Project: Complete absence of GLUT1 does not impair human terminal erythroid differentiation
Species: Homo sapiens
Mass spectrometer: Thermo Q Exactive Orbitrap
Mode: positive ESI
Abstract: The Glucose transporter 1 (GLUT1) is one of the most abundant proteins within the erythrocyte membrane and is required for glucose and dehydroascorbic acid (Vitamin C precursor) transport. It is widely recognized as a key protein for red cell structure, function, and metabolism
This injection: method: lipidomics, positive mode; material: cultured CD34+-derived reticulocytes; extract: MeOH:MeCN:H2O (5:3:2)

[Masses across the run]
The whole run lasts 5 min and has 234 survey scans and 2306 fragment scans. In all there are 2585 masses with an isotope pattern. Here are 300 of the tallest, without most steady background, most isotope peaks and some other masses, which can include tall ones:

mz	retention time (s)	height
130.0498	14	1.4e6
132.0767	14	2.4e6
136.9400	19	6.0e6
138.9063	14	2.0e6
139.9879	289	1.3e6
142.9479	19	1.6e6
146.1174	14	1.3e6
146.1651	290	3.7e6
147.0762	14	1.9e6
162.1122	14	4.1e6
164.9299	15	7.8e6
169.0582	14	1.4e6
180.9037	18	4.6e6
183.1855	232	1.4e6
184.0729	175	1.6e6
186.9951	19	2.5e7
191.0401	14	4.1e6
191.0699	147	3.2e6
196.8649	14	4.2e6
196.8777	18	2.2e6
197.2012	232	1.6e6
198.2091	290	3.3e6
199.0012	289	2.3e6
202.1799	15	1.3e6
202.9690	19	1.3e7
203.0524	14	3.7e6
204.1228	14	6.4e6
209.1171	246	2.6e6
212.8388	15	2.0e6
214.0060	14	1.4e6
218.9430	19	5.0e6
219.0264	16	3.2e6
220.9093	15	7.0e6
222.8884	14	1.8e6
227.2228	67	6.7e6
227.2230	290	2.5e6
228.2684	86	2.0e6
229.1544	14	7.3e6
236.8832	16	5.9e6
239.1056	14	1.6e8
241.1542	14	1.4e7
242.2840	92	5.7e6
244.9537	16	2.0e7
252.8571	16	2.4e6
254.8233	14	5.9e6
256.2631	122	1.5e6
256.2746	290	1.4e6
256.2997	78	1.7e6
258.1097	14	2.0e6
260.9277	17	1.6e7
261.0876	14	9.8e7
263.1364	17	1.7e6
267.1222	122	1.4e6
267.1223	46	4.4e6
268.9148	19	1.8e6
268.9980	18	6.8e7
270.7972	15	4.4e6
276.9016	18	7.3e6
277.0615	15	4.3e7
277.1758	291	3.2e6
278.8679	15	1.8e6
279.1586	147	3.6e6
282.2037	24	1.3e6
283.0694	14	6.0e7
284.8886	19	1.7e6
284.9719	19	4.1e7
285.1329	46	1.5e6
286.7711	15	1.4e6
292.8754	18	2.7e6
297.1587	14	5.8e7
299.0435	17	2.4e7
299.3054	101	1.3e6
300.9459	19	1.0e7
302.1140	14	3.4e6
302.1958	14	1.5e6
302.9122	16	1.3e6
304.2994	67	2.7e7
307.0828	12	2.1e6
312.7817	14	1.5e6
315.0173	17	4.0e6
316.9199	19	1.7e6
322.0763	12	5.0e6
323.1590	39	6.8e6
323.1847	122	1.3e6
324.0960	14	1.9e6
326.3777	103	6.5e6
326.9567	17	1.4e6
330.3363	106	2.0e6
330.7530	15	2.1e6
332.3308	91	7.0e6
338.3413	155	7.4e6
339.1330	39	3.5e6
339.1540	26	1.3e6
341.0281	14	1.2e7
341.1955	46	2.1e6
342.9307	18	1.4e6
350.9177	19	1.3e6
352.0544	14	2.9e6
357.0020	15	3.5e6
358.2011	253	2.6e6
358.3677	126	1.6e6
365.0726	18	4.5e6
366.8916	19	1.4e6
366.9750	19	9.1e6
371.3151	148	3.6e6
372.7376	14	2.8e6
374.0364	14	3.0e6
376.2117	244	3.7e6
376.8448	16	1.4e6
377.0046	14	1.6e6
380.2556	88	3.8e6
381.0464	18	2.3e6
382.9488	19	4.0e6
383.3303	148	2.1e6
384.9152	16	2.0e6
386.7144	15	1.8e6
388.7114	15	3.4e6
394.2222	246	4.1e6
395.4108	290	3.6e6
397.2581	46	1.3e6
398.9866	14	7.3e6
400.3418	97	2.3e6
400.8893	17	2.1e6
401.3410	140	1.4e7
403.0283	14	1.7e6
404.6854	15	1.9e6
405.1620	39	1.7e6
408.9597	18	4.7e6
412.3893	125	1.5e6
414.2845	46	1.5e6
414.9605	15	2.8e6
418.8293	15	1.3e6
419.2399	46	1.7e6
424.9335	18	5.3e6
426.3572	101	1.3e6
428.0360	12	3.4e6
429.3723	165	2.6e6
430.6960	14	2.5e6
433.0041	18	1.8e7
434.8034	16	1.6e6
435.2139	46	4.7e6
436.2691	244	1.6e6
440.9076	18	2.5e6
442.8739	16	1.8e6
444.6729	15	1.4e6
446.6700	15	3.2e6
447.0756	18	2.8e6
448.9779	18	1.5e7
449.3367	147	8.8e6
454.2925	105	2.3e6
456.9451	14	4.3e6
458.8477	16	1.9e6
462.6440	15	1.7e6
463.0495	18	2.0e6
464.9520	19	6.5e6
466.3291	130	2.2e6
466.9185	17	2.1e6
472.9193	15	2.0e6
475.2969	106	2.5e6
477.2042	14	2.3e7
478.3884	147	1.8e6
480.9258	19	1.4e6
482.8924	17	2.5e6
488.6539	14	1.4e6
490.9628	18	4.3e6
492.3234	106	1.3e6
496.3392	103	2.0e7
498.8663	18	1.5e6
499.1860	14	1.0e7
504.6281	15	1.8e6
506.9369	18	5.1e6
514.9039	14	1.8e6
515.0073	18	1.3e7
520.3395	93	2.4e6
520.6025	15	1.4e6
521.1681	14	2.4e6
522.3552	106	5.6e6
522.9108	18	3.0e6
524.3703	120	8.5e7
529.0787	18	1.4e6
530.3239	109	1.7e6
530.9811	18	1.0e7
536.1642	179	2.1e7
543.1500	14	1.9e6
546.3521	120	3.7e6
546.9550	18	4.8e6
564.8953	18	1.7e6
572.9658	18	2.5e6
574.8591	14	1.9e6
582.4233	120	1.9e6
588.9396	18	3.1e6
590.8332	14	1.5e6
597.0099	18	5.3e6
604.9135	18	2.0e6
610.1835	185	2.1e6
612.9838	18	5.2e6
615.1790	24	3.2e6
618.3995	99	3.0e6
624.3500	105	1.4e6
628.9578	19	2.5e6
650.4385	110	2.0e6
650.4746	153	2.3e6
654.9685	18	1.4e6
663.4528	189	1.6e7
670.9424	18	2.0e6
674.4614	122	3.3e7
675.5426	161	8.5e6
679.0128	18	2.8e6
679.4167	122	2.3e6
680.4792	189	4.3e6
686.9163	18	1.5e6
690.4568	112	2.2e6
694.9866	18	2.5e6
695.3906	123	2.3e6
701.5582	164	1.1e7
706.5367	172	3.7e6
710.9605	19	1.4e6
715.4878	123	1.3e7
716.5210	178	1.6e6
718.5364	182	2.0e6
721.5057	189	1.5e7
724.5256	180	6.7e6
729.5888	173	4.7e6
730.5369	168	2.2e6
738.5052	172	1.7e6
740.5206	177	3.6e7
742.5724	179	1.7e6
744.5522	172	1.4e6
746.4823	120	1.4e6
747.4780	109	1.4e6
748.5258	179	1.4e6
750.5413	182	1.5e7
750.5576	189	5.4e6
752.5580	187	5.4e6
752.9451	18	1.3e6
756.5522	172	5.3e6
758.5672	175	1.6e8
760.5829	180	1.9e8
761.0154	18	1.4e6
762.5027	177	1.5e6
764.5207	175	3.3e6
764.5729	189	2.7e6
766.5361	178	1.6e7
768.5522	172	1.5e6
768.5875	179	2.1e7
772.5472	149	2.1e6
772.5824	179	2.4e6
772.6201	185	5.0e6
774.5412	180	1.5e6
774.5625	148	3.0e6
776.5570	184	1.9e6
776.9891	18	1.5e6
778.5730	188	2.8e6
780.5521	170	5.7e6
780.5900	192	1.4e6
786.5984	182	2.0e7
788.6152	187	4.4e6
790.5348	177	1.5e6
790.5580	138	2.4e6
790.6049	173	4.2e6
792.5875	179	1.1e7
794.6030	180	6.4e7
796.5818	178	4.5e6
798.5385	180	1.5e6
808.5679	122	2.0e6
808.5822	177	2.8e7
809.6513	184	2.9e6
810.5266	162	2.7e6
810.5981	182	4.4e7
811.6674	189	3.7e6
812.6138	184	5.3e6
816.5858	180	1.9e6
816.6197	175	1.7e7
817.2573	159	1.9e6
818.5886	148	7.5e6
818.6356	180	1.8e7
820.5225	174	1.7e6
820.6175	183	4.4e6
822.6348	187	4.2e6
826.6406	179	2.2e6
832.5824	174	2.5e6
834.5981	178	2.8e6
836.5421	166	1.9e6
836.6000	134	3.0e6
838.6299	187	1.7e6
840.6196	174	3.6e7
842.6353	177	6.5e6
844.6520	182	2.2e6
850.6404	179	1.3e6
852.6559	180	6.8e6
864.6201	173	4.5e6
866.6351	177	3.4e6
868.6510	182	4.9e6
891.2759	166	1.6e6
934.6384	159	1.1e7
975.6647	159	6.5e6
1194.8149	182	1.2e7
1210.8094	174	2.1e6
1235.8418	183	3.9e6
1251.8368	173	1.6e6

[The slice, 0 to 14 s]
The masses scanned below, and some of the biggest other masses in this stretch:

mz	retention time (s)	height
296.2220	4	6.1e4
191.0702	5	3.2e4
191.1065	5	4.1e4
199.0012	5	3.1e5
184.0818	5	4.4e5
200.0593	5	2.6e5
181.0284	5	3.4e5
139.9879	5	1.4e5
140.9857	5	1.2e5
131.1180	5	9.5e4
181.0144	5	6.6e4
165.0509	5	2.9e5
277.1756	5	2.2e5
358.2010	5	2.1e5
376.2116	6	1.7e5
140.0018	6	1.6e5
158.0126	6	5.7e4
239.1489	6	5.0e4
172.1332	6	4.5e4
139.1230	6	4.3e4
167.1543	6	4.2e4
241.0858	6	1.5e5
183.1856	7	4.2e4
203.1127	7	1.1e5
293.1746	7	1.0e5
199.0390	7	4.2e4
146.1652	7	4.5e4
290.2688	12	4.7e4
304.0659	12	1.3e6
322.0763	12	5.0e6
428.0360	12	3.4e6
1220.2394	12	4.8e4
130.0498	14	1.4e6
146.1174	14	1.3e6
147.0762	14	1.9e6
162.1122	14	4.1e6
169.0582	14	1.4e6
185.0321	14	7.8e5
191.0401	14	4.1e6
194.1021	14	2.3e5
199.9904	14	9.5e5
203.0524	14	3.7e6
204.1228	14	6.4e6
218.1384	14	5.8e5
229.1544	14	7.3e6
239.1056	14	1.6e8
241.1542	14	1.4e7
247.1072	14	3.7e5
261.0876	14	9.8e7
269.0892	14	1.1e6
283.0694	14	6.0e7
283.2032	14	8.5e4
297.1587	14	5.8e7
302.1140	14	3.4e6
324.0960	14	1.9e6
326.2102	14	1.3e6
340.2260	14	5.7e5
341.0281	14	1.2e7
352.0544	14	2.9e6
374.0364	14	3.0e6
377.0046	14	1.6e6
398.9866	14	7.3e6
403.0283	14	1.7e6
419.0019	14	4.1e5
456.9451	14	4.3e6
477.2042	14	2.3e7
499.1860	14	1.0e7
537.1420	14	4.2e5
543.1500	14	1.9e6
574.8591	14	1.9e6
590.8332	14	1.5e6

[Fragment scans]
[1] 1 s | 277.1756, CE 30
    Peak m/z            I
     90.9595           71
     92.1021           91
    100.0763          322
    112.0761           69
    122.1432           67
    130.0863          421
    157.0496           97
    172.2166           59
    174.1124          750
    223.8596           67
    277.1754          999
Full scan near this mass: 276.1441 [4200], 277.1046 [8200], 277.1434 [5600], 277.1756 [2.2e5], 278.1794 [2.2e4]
Tentative composition C12H25N2O5+.
Peaks:
  100.0763: C5H10NO+ loss of C7H15NO4
  112.0761: C6H10NO+ loss of C6H15NO4
  130.0863: C6H12NO2+ loss of C6H13NO3
  174.1124: C8H16NO3+ loss of C4H9NO2
  277.1754: precursor

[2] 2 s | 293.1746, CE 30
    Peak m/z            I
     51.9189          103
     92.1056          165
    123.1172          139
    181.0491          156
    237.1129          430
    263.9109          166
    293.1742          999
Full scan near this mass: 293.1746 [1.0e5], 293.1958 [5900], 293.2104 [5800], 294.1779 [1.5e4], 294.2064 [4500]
Tentative composition C17H25O4+. A better scan would help confirm this.

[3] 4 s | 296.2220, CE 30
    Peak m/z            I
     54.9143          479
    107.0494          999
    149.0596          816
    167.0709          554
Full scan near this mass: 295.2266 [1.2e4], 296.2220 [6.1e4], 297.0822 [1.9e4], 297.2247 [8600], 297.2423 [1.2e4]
Composition C17H30NO3+; not identified further.
Peaks:
  107.0494: C7H7O+ loss of C10H23NO2
  149.0596: C9H9O2+
  167.0709: C9H11O3+ loss of C8H19N

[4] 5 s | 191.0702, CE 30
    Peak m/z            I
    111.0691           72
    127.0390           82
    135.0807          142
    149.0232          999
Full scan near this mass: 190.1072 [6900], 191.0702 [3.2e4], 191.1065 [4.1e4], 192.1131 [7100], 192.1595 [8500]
Tentative composition C11H11O3+. The spectrum may be mixed.
Peaks:
  127.0390: C6H7O3+ loss of C5H4
  135.0807: C9H11O+ loss of C2O2
  149.0232: C8H5O3+ loss of C3H6
Candidates for C11H10O3 [M+H]+, with the chance of each:
  2-methyl-4-oxo-2,3-dihydrochromene-6-carbaldehyde, CC1CC(=O)c2cc(C=O)ccc2O1 (0.27)
  none of these (0.73)

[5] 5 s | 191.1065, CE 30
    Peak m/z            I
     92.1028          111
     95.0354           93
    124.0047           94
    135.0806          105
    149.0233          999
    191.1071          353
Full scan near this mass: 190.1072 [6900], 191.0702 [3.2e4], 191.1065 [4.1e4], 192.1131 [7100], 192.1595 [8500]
Composition C12H15O2+; not identified further. This ion alone may not settle the call. Some main peaks are unassigned, so the spectrum may be mixed. The spectrum may be mixed.

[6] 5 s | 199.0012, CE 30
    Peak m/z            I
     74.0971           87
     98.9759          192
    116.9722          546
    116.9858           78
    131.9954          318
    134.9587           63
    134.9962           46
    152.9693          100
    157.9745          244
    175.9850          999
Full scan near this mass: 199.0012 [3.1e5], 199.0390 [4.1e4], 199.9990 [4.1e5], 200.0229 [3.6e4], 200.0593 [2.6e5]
Reads as inorganic or metal-containing ion.

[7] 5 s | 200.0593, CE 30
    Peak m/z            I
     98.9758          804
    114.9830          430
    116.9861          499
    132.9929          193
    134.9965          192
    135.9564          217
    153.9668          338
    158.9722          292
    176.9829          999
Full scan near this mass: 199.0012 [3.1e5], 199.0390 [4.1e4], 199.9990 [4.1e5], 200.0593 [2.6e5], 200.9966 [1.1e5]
Reads as calcium adduct ion (CaC8H13N2Na+). The spectrum may be mixed.

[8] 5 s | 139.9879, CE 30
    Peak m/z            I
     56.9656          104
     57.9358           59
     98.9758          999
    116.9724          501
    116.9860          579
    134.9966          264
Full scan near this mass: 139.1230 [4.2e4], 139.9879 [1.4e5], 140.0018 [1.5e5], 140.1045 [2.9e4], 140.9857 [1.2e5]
Reads as inorganic or metal-containing ion. The spectrum may be mixed.

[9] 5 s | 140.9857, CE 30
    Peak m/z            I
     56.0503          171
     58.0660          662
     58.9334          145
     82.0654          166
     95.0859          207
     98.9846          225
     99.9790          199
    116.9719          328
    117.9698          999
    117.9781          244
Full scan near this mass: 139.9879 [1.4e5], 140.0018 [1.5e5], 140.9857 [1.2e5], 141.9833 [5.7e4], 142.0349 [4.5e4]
Unassigned.

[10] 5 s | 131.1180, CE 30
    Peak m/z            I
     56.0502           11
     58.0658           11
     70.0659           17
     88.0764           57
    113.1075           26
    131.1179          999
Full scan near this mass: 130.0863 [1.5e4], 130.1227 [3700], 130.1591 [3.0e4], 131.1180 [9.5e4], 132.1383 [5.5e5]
Tentatively 1-Piperazineethanol, OCCN1CCNCC1 or a related isomer (C6H14N2O, [M+H]+).
Peaks:
  56.0502: C3H6N+ loss of C3H9NO
  58.0658: C3H8N+ loss of C3H7NO
  70.0659: C4H8N+ loss of C2H7NO
  88.0764: C4H10NO+ loss of C2H5N
  113.1075: C6H13N2+ loss of H2O
  131.1179: precursor
Candidates for C6H14N2O [M+H]+, with the chance of each:
  1-Piperazineethanol, OCCN1CCNCC1 (0.47)
  2-[2-(ethylideneamino)ethylamino]ethanol, CC=NCCNCCO (0.03)
  none of these (0.50)

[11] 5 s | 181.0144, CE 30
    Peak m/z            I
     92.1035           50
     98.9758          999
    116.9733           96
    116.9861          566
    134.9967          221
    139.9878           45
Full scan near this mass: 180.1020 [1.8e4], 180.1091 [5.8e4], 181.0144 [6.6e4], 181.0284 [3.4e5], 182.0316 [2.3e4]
Reads as calcium adduct ion (CaC5H10O3Na+). The spectrum may be mixed.

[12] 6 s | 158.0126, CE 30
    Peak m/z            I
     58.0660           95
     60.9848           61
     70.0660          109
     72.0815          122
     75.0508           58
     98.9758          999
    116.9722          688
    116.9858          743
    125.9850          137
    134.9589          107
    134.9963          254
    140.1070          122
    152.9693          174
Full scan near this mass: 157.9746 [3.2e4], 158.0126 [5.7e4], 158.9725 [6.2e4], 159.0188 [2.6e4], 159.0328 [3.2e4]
Reads as inorganic or metal-containing ion. The spectrum may be mixed.

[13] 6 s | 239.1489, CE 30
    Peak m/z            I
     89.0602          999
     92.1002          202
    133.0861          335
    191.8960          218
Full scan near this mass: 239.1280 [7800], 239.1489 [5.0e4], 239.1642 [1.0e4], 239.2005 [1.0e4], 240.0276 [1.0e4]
Tentatively pentaethylene glycol, OCCOCCOCCOCCOCCO (C10H22O6, [M+H]+). Likely class: Organooxygen compounds. The spectrum may be mixed.
Peaks:
  89.0602: C4H9O2+ loss of C6H14O4
  133.0861: C6H13O3+ loss of C4H10O3
Candidates for C10H22O6 [M+H]+, with the chance of each:
  pentaethylene glycol, OCCOCCOCCOCCOCCO (0.68)
  none of these (0.32)

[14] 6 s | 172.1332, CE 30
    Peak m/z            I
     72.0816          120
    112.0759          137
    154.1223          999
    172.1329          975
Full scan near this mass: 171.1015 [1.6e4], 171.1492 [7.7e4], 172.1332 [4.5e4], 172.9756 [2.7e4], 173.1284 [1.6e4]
Composition C9H18NO2+; not identified further. A better scan would help confirm this.
Peaks:
  72.0816: C4H10N+ loss of C5H8O2
  112.0759: C6H10NO+ loss of C3H8O
  154.1223: C9H16NO+ loss of H2O
  172.1329: precursor

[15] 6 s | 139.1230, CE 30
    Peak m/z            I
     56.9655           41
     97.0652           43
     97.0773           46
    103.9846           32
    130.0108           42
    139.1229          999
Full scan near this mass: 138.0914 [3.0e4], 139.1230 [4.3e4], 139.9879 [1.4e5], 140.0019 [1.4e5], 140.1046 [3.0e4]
Tentative composition C8H15N2+. A better scan would help confirm this. The spectrum may be mixed.

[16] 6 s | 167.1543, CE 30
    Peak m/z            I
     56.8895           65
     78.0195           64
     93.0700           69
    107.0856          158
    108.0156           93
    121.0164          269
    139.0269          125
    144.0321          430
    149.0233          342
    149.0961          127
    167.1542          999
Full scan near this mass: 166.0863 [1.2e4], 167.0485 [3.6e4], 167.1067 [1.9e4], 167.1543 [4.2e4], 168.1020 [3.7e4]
Tentative composition C10H19N2+. The call may need more than this one scan. The spectrum may be mixed.

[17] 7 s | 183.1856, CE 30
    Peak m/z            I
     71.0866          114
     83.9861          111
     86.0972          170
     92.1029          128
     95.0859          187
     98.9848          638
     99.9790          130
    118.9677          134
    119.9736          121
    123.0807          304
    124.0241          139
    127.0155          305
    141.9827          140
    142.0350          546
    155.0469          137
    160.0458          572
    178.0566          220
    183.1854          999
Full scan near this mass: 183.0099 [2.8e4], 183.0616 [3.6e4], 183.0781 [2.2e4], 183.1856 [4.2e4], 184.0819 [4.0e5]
No confident match or formula. The spectrum may be mixed.

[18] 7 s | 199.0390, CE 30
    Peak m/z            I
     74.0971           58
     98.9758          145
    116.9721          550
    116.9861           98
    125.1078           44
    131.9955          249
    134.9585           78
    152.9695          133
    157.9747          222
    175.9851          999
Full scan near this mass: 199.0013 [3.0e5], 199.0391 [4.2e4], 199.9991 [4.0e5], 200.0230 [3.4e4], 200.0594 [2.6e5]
Reads as inorganic or metal-containing ion. The spectrum may be mixed.

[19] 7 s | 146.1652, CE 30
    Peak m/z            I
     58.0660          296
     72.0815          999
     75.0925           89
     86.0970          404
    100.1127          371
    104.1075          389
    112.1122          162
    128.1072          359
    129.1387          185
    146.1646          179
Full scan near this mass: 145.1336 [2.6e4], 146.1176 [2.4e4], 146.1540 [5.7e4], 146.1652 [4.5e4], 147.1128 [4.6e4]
Tentatively spermidine, NCCCCNCCCN (C7H19N3, [M+H]+). Likely class: Organonitrogen compounds. The spectrum may be mixed.
Peaks:
  58.0660: C3H8N+ loss of C4H12N2
  72.0815: C4H10N+ loss of C3H10N2
  75.0925: C3H11N2+ loss of C4H9N
  86.0970: C5H12N+ loss of C2H8N2
  100.1127: C6H14N+ loss of CH6N2
  129.1387: C7H17N2+ loss of NH3
  146.1646: precursor
Candidates for C7H19N3 [M+H]+, with the chance of each:
  spermidine, NCCCCNCCCN (0.57)
  none of these (0.43)

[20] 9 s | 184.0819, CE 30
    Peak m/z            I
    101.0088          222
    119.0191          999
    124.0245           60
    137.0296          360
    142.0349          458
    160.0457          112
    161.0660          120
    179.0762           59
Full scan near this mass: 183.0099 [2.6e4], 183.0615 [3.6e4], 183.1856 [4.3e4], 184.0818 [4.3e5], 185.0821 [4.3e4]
Reads as magnesium adduct ion (MgC7H14NO3+).

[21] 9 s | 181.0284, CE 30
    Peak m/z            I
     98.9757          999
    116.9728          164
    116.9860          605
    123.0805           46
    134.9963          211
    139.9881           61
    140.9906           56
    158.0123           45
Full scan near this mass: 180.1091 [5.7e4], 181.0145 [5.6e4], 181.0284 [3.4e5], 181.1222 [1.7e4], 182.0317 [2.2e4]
Reads as inorganic or metal-containing ion.

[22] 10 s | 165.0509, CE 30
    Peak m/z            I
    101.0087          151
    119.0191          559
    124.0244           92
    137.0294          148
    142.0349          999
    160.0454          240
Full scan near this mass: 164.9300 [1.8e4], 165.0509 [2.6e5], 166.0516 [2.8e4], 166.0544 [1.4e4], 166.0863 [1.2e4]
Reads as magnesium adduct ion (MgC6H9N2O2+).

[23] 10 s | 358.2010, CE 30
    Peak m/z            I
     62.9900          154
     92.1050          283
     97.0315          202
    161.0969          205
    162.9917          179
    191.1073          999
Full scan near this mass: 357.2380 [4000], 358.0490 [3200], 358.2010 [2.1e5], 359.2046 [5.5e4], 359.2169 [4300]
Likely Bisphenol A diglycidyl ether, CC(C)(c1ccc(OCC2CO2)cc1)c1ccc(OCC2CO2)cc1 (C21H24O4, [M+NH4]+). Likely class: Benzene and substituted derivatives.
Peaks:
  161.0969: C11H13O+ loss of C10H15NO3
  191.1073: C12H15O2+ from *C(C)(C)c1ccc(OCC2CO2)cc1
Candidates for C21H24O4 [M+NH4]+, with the chance of each:
  Bisphenol A diglycidyl ether, CC(C)(c1ccc(OCC2CO2)cc1)c1ccc(OCC2CO2)cc1 (0.71)
  CC(C)(c1ccc(OCC2CO2)cc1)c1ccc(OC2CCO2)cc1 (0.03)
  none of these (0.26)

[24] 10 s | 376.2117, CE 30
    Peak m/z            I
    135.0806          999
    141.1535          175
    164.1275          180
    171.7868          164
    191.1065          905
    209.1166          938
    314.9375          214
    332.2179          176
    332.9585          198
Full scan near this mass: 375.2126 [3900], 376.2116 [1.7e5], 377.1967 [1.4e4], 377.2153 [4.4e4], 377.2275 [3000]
Composition C21H30NO5+; not identified further. A better scan would help confirm this.

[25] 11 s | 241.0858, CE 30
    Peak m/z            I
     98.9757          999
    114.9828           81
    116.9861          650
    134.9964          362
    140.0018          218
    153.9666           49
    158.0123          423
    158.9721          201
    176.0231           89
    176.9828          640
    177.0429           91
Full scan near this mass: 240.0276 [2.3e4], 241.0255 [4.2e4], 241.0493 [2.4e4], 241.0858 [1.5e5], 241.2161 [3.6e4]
Reads as calcium adduct ion (CaC9H17N2O3+). The spectrum may be mixed.

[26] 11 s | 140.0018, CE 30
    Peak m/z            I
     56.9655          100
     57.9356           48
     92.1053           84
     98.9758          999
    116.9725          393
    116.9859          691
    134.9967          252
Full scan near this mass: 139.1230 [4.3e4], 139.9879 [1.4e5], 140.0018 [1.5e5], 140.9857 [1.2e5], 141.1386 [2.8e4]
Reads as inorganic or metal-containing ion. The spectrum may be mixed.

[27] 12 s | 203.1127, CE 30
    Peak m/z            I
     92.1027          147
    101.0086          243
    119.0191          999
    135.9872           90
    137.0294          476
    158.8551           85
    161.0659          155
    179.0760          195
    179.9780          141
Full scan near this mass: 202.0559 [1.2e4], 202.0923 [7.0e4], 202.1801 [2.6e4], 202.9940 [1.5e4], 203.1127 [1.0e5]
Reads as magnesium adduct ion (MgC8H19O4+).

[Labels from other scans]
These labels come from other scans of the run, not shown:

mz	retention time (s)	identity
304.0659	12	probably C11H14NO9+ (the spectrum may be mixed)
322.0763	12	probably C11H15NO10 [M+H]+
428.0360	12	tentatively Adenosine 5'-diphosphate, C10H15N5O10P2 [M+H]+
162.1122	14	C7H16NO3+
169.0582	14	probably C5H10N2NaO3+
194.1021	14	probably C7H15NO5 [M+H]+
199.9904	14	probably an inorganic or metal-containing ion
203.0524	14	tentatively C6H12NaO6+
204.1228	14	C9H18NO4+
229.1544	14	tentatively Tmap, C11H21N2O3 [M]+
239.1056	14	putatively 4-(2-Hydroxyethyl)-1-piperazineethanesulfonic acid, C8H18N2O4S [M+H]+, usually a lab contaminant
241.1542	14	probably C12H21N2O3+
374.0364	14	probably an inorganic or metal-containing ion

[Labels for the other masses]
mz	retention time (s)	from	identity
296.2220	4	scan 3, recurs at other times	C17H30NO3+ (perhaps background, or a peak's tail)
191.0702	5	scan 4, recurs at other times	tentatively C11H11O3+ (the spectrum may be mixed) (perhaps background, or a peak's tail)
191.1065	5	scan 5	probably C12H15O2+ (the spectrum may be mixed)
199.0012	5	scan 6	probably an inorganic or metal-containing ion
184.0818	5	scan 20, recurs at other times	probably a magnesium adduct ion (perhaps background, or a peak's tail)
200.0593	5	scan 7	probably a calcium adduct ion
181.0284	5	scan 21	probably an inorganic or metal-containing ion
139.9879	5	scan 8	probably an inorganic or metal-containing ion
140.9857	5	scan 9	unknown
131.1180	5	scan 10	tentatively 1-Piperazineethanol or an isomer, C6H14N2O [M+H]+, usually a lab contaminant
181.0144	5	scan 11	probably a calcium adduct ion
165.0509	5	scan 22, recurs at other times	probably a magnesium adduct ion (perhaps background, or a peak's tail)
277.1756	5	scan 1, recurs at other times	tentatively C12H25N2O5+ (perhaps background, or a peak's tail)
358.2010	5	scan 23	likely Bisphenol A diglycidyl ether, C21H24O4 [M+NH4]+, usually a lab contaminant
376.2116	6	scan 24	probably C21H30NO5+
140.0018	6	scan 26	probably an inorganic or metal-containing ion
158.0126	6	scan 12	probably an inorganic or metal-containing ion
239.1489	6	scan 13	tentatively pentaethylene glycol, C10H22O6 [M+H]+ (the spectrum may be mixed), usually a lab contaminant
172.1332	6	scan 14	probably C9H18NO2+
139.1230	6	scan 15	tentatively C8H15N2+ (the spectrum may be mixed)
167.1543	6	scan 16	tentatively C10H19N2+ (the spectrum may be mixed)
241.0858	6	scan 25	probably a calcium adduct ion
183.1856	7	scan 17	unknown
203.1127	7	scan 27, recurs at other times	probably a magnesium adduct ion (perhaps background, or a peak's tail)
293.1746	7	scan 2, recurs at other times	tentatively C17H25O4+ (perhaps background, or a peak's tail)
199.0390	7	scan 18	probably an inorganic or metal-containing ion
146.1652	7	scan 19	tentatively spermidine, C7H19N3 [M+H]+ (the spectrum may be mixed)
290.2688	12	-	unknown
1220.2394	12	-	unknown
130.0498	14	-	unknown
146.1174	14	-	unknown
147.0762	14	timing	probably [M+H]+ of the molecule that gives 169.0582 (C5H10N2O3)
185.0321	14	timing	probably [M+K]+ of the molecule that gives 169.0582 (C5H10N2O3)
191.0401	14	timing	probably [M+2Na-H]+ of the molecule that gives 169.0582 (C5H10N2O3)
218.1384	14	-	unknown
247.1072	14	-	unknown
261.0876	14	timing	probably [M+Na]+ of the molecule that gives 239.1056 (C8H18N2O4S), usually a lab contaminant
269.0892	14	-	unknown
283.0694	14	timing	probably [M+2Na-H]+ of the molecule that gives 239.1056 (C8H18N2O4S), usually a lab contaminant
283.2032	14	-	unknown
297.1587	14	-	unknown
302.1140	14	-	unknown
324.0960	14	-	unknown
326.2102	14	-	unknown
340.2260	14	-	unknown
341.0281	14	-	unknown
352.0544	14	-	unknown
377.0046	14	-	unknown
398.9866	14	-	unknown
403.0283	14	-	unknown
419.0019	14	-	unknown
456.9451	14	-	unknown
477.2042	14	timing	probably [2M+H]+ of the molecule that gives 239.1056 (C8H18N2O4S), usually a lab contaminant
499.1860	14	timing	probably [2M+Na]+ of the molecule that gives 239.1056 (C8H18N2O4S), usually a lab contaminant
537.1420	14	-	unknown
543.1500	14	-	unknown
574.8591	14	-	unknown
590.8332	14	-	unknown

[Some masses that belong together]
- At 14 s, 5 masses probably come from one molecule, putatively 4-(2-Hydroxyethyl)-1-piperazineethanesulfonic acid (C8H18N2O4S), usually a lab contaminant: 239.1056 [M+H]+, 261.0876 [M+Na]+, 283.0694 [M+2Na-H]+, 477.2042 [2M+H]+ and 499.1860 [2M+Na]+.
- At 14 s, 4 masses probably come from one molecule, C5H10N2O3: 169.0582 [M+Na]+, 147.0762 [M+H]+, 185.0321 [M+K]+ and 191.0401 [M+2Na-H]+.